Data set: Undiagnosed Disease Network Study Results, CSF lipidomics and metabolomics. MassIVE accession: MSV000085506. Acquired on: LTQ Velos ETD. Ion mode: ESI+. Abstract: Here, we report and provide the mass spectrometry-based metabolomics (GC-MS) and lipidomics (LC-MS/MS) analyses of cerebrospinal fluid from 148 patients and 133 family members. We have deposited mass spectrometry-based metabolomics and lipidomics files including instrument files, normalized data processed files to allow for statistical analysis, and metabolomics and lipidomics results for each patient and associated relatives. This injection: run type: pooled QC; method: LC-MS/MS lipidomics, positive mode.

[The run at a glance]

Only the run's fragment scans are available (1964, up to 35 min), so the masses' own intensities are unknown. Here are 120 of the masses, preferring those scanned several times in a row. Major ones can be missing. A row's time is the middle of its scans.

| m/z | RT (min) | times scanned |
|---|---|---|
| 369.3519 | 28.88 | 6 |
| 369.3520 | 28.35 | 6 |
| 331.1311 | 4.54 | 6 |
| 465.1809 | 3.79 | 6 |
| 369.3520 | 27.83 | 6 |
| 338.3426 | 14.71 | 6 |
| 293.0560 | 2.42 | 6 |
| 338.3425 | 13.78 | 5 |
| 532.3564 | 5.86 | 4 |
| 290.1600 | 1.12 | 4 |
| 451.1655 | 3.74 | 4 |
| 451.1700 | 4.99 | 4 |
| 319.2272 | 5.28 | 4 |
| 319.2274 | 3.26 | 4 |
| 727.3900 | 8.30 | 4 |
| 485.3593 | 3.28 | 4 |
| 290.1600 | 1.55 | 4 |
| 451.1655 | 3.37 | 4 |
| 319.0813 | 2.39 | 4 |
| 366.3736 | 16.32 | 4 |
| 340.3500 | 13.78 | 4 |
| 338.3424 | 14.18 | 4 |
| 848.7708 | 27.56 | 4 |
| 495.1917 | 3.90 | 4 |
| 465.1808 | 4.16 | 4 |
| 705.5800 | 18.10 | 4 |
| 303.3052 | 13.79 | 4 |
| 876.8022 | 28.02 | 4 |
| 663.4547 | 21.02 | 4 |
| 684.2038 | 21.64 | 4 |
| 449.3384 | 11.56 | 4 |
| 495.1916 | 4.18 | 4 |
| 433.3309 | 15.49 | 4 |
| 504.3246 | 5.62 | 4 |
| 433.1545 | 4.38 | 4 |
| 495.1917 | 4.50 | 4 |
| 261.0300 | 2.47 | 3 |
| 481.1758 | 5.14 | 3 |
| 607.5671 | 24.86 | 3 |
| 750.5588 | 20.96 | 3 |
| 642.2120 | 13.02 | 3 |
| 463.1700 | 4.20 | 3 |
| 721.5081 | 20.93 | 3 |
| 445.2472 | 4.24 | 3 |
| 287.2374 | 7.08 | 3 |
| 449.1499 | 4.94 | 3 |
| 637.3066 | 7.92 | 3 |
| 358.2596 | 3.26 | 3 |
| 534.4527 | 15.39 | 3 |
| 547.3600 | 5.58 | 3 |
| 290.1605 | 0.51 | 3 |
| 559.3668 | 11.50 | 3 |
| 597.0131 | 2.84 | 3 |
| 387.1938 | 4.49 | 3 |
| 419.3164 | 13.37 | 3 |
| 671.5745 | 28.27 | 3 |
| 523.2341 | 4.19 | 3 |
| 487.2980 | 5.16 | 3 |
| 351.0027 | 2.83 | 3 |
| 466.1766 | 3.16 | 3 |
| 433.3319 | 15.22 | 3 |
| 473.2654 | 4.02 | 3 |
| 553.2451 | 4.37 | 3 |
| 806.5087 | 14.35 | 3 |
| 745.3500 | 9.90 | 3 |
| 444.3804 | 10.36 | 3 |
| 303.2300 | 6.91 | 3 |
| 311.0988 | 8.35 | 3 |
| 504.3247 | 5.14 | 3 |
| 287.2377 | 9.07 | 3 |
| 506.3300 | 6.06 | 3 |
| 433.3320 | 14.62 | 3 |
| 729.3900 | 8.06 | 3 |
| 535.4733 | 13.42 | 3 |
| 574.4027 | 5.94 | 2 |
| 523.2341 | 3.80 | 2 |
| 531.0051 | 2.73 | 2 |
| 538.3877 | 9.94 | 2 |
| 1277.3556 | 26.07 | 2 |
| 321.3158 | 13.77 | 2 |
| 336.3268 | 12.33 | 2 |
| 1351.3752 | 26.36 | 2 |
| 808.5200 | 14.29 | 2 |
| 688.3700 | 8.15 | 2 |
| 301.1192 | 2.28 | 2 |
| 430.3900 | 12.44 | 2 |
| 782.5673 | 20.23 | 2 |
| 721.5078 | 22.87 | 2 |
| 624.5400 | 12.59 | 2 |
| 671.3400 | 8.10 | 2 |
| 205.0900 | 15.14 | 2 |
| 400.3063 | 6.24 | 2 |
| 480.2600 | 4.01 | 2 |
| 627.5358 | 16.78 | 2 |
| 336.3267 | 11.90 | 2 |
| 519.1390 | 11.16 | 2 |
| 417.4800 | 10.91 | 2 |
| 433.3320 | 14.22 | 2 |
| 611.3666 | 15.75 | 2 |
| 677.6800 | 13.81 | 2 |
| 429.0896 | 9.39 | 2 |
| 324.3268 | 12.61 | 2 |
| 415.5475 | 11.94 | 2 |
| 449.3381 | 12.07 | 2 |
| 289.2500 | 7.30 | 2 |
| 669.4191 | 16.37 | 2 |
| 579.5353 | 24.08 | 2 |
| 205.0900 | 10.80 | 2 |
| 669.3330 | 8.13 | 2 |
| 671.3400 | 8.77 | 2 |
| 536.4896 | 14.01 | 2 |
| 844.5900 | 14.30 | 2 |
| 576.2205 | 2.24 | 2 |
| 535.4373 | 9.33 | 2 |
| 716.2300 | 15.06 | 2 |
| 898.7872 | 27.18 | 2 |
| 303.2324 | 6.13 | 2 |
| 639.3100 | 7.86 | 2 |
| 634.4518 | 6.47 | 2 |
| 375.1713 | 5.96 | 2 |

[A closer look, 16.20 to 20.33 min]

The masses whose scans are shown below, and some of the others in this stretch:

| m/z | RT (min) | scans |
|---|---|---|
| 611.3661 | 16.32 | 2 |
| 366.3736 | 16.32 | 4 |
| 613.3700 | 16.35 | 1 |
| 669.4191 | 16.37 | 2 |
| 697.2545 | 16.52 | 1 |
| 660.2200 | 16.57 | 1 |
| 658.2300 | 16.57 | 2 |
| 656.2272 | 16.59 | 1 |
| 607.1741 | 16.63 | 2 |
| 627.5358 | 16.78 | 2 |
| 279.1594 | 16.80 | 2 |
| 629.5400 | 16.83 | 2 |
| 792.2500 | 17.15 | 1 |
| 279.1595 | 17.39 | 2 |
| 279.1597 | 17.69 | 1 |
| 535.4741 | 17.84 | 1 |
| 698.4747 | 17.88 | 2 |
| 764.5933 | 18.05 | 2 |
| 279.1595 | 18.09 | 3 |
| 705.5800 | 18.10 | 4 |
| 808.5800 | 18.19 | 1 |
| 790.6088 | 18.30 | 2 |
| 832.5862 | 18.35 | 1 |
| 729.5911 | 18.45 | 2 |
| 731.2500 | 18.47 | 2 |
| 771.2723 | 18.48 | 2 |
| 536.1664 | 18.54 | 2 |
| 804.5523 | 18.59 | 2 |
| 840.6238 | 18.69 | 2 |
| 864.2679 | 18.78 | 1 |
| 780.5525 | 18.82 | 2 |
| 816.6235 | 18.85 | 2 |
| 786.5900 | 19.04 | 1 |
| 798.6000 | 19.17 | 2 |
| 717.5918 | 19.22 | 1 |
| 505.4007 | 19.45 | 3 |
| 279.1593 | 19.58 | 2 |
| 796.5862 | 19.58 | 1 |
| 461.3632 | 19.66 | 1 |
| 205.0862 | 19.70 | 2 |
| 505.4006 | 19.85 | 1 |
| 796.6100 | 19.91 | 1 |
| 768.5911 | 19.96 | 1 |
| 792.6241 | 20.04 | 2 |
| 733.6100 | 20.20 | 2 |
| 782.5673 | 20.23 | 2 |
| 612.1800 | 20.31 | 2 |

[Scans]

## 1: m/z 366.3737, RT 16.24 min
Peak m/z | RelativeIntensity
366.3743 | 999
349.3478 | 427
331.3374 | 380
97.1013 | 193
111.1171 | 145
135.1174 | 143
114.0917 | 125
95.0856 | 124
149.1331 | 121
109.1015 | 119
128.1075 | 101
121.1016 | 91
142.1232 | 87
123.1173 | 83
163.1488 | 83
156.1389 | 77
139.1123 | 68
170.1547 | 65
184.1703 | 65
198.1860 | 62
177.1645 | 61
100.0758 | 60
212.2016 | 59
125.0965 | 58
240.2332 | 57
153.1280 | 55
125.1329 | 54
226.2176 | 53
Likely formula C24H47NO ([M+H]+, ion C24H48NO+). (p = 0.98). Class: Fatty Acyls.
Peaks: 366.3743 C24H48NO+ precursor; 349.3478 C24H45O+ loss of NH3; 331.3374 C24H43+ loss of H2O + NH3; 240.2332 C15H30NO+; 226.2176 C14H28NO+; 212.2016 C13H26NO+; 198.1860 C12H24NO+; 184.1703 C11H22NO+; 177.1645 C13H21+; 170.1547 C10H20NO+; 163.1488 C12H19+; 156.1389 C9H18NO+; 153.1280 C10H17O+; 149.1331 C11H17+; 142.1232 C8H16NO+; 139.1123 C9H15O+; 135.1174 C10H15+; 128.1075 C7H14NO+; 125.1329 C9H17+; 125.0965 C8H13O+; 123.1173 C9H15+; 121.1016 C9H13+; 114.0917 C6H12NO+; 111.1171 C8H15+; 109.1015 C8H13+; 100.0758 C5H10NO+; 97.1013 C7H13+; 95.0856 C7H11+

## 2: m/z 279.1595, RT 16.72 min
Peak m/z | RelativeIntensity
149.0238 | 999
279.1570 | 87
Likely formula C16H22O4 ([M+H]+, ion C16H23O4+). (p = 0.93). Class: Benzene and substituted derivatives.
Peaks: 279.1570 C16H23O4+ precursor; 149.0238 C8H5O3+
Candidates for C16H22O4 [M+H]+, with the chance of each: Dibutyl phthalate, CCCCOC(=O)c1ccccc1C(=O)OCCCC: 0.22; Diisobutyl phthalate, CC(C)COC(=O)c1ccccc1C(=O)OCC(C)C: 0.06; Octyl hydrogen phthalate, CCCCCCCCOC(=O)c1ccccc1C(=O)O: 0.06; not listed: 0.66

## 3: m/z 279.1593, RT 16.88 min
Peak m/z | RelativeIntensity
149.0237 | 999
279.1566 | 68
Likely formula C16H22O4 ([M+H]+, ion C16H23O4+). (p = 0.93). Class: Benzene and substituted derivatives.
Peaks: 279.1566 C16H23O4+ precursor; 149.0237 C8H5O3+
Candidates for C16H22O4 [M+H]+, with the chance of each: Dibutyl phthalate, CCCCOC(=O)c1ccccc1C(=O)OCCCC: 0.35; Octyl hydrogen phthalate, CCCCCCCCOC(=O)c1ccccc1C(=O)O: 0.07; Diisobutyl phthalate, CC(C)COC(=O)c1ccccc1C(=O)OCC(C)C: 0.07; not listed: 0.51

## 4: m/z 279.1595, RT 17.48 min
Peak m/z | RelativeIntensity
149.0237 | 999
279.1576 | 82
Likely formula C16H22O4 ([M+H]+, ion C16H23O4+). (p = 0.95). Class: Benzene and substituted derivatives.
Peaks: 279.1576 C16H23O4+ precursor; 149.0237 C8H5O3+
Candidates for C16H22O4 [M+H]+, with the chance of each: Dibutyl phthalate, CCCCOC(=O)c1ccccc1C(=O)OCCCC: 0.35; Diisobutyl phthalate, CC(C)COC(=O)c1ccccc1C(=O)OCC(C)C: 0.07; Octyl hydrogen phthalate, CCCCCCCCOC(=O)c1ccccc1C(=O)O: 0.06; not listed: 0.52

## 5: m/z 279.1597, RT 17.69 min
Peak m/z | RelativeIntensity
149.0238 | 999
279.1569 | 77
Likely formula C16H22O4 ([M+H]+, ion C16H23O4+). (p = 0.94). Class: Benzene and substituted derivatives.
Peaks: 279.1569 C16H23O4+ precursor; 149.0238 C8H5O3+
Candidates for C16H22O4 [M+H]+, with the chance of each: Dibutyl phthalate, CCCCOC(=O)c1ccccc1C(=O)OCCCC: 0.35; Diisobutyl phthalate, CC(C)COC(=O)c1ccccc1C(=O)OCC(C)C: 0.06; Octyl hydrogen phthalate, CCCCCCCCOC(=O)c1ccccc1C(=O)O: 0.06; not listed: 0.53

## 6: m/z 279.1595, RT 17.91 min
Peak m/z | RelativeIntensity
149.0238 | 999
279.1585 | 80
Likely formula C16H22O4 ([M+H]+, ion C16H23O4+). (p = 0.96). Class: Benzene and substituted derivatives.
Peaks: 279.1585 C16H23O4+ precursor; 149.0238 C8H5O3+
Candidates for C16H22O4 [M+H]+, with the chance of each: Dibutyl phthalate, CCCCOC(=O)c1ccccc1C(=O)OCCCC: 0.35; Diisobutyl phthalate, CC(C)COC(=O)c1ccccc1C(=O)OCC(C)C: 0.06; Octyl hydrogen phthalate, CCCCCCCCOC(=O)c1ccccc1C(=O)O: 0.06; not listed: 0.53

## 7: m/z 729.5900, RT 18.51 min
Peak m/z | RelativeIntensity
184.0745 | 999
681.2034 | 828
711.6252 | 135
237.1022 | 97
sphingomyelin; SM 36:2;O2; C41H81N2O6P; [M+H]+.
Peaks: 184.0745 C5H15NO4P+

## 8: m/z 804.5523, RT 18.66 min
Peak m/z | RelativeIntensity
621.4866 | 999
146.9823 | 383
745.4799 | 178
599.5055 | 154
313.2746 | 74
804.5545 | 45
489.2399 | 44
Likely formula C44H80NO8P ([M+Na]+, ion C44H80NNaO8P+). (p = 0.95). Class: Glycerophospholipids.
Peaks: 804.5545 C44H80NNaO8P+ precursor; 745.4799 C41H71NaO8P+ loss of C3H9N; 599.5055 C39H67O4+; 489.2399 C25H39NaO6P+; 313.2746 C19H37O3+; 146.9823 C2H5NaO4P+

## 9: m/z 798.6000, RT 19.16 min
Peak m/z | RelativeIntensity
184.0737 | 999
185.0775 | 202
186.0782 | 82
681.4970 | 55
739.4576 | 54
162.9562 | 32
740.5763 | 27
Composition C45H85NO8P+; not identified further. (p = 0.99). Class: Glycerophospholipids.
Peaks: 184.0737 C5H15NO4P+

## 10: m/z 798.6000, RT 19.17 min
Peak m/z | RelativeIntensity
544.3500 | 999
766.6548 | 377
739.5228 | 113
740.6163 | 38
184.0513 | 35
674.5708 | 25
Composition C45H85NO8P+; not identified further. A better scan would help confirm this.

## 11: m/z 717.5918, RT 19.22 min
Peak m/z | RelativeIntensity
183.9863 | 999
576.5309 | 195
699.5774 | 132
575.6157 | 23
Composition C40H82N2O6P+; not identified further. A better scan would help confirm this.

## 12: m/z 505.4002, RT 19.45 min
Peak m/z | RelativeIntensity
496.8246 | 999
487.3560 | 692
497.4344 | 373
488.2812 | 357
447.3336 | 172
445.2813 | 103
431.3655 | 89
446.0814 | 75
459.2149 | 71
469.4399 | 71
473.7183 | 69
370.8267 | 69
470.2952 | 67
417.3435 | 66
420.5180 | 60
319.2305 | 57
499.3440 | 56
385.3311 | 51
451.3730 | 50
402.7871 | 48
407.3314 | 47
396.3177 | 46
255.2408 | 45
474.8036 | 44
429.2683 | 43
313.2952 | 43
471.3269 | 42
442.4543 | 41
Ion formula probably C30H53N2O4+. A better scan would help confirm this.

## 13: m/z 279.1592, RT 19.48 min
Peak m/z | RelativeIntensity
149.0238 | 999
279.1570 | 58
Likely formula C16H22O4 ([M+H]+, ion C16H23O4+). (p = 0.95). Class: Benzene and substituted derivatives.
Peaks: 279.1570 C16H23O4+ precursor; 149.0238 C8H5O3+
Candidates for C16H22O4 [M+H]+, with the chance of each: Dibutyl phthalate, CCCCOC(=O)c1ccccc1C(=O)OCCCC: 0.35; Octyl hydrogen phthalate, CCCCCCCCOC(=O)c1ccccc1C(=O)O: 0.06; Diisobutyl phthalate, CC(C)COC(=O)c1ccccc1C(=O)OCC(C)C: 0.06; not listed: 0.53

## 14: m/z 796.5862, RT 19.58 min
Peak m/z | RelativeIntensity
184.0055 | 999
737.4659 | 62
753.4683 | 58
Ion formula probably C45H83NO8P+. A better scan would help confirm this.

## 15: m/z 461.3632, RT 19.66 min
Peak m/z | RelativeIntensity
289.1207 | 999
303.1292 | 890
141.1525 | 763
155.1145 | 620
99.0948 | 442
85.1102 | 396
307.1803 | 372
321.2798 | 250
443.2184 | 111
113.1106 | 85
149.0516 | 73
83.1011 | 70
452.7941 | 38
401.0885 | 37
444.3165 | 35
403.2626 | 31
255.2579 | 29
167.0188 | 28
Ion formula probably C29H49O4+. A better scan would help confirm this. Much of the strong signal is not assigned to this ion.

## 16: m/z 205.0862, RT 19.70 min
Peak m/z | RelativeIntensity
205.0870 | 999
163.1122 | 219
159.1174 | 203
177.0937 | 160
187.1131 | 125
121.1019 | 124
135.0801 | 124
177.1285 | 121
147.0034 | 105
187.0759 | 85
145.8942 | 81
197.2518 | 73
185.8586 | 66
Ion formula probably C12H13O3+. A better scan would help confirm this.

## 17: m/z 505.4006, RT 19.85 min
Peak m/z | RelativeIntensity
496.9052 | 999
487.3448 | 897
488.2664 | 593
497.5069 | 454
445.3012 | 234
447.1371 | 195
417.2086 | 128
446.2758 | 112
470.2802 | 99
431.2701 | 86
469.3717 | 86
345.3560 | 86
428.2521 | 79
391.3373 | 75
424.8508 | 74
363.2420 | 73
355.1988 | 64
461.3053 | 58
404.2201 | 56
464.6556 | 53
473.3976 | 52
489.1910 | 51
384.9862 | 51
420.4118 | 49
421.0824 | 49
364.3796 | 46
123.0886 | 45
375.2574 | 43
Ion formula probably C30H53N2O4+. A better scan would help confirm this. Much of the strong signal is not assigned to this ion.

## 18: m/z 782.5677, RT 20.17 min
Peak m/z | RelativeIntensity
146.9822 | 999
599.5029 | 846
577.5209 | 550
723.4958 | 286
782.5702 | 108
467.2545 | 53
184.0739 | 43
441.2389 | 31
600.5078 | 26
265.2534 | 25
Lipid PC 34:1 (C42H82NO8P, [M+Na]+); chains and positions are not fixed. (p = 0.97).
Peaks: 782.5702 C42H82NNaO8P+ precursor; 723.4958 C39H73NaO8P+ loss of C3H9N; 599.5029 C37H68NaO4+; 577.5209 C37H69O4+; 467.2545 C23H41NaO6P+; 146.9822 C2H5NaO4P+

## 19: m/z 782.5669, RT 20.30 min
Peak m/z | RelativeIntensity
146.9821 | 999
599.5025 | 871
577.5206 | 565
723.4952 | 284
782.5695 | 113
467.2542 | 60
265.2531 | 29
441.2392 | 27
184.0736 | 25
Composition C42H82NNaO8P+; not identified further. (p = 0.97). Class: Glycerophospholipids.
Peaks: 782.5695 C42H82NNaO8P+ precursor; 723.4952 C39H73NaO8P+ loss of C3H9N; 599.5025 C37H68NaO4+; 577.5206 C37H69O4+; 467.2542 C23H41NaO6P+; 146.9821 C2H5NaO4P+

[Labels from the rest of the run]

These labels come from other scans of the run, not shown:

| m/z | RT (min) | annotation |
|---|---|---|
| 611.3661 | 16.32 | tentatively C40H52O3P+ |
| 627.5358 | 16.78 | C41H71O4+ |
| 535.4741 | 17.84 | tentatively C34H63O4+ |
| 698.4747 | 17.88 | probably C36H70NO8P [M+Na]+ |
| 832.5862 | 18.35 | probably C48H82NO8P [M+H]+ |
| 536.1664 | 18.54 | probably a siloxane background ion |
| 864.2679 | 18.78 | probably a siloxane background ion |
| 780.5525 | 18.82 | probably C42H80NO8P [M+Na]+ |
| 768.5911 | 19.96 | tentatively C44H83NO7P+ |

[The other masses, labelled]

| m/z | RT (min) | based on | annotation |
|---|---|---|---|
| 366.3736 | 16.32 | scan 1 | probably C24H47NO [M+H]+ |
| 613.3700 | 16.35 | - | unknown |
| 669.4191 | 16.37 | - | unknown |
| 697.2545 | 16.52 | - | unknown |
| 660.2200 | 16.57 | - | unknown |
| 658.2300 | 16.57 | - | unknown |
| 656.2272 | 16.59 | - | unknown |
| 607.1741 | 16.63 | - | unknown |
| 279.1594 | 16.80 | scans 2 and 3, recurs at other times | probably C16H22O4 [M+H]+ (perhaps background, or a peak's tail) |
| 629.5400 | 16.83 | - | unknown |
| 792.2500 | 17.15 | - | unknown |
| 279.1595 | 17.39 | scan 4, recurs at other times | probably C16H22O4 [M+H]+ (perhaps background, or a peak's tail) |
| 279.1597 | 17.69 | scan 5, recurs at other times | probably C16H22O4 [M+H]+ (perhaps background, or a peak's tail) |
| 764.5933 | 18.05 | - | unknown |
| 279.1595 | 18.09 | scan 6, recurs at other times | probably C16H22O4 [M+H]+ (perhaps background, or a peak's tail) |
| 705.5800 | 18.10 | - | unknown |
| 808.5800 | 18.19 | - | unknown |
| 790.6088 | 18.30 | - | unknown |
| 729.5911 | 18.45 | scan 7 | SM 36:2;O2, C41H81N2O6P [M+H]+ |
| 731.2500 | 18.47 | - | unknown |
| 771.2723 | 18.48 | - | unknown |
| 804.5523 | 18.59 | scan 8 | probably C44H80NO8P [M+Na]+ |
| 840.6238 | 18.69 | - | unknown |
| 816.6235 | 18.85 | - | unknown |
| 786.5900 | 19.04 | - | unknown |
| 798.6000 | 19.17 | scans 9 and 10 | C45H85NO8P+ |
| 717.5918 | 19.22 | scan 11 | probably C40H82N2O6P+ |
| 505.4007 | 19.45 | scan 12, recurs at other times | tentatively C30H53N2O4+ (perhaps background, or a peak's tail) |
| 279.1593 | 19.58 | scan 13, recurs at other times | probably C16H22O4 [M+H]+ (perhaps background, or a peak's tail) |
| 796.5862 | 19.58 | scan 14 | tentatively C45H83NO8P+ |
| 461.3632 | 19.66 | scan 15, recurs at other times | tentatively C29H49O4+ (the spectrum may be mixed) (perhaps background, or a peak's tail) |
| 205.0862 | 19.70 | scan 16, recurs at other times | tentatively C12H13O3+ (perhaps background, or a peak's tail) |
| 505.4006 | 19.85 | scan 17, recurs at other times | tentatively C30H53N2O4+ (the spectrum may be mixed) (perhaps background, or a peak's tail) |
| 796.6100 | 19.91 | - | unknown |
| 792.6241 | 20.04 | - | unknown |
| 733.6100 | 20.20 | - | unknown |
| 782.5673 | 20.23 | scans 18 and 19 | PC 34:1, C42H82NO8P [M+Na]+ |
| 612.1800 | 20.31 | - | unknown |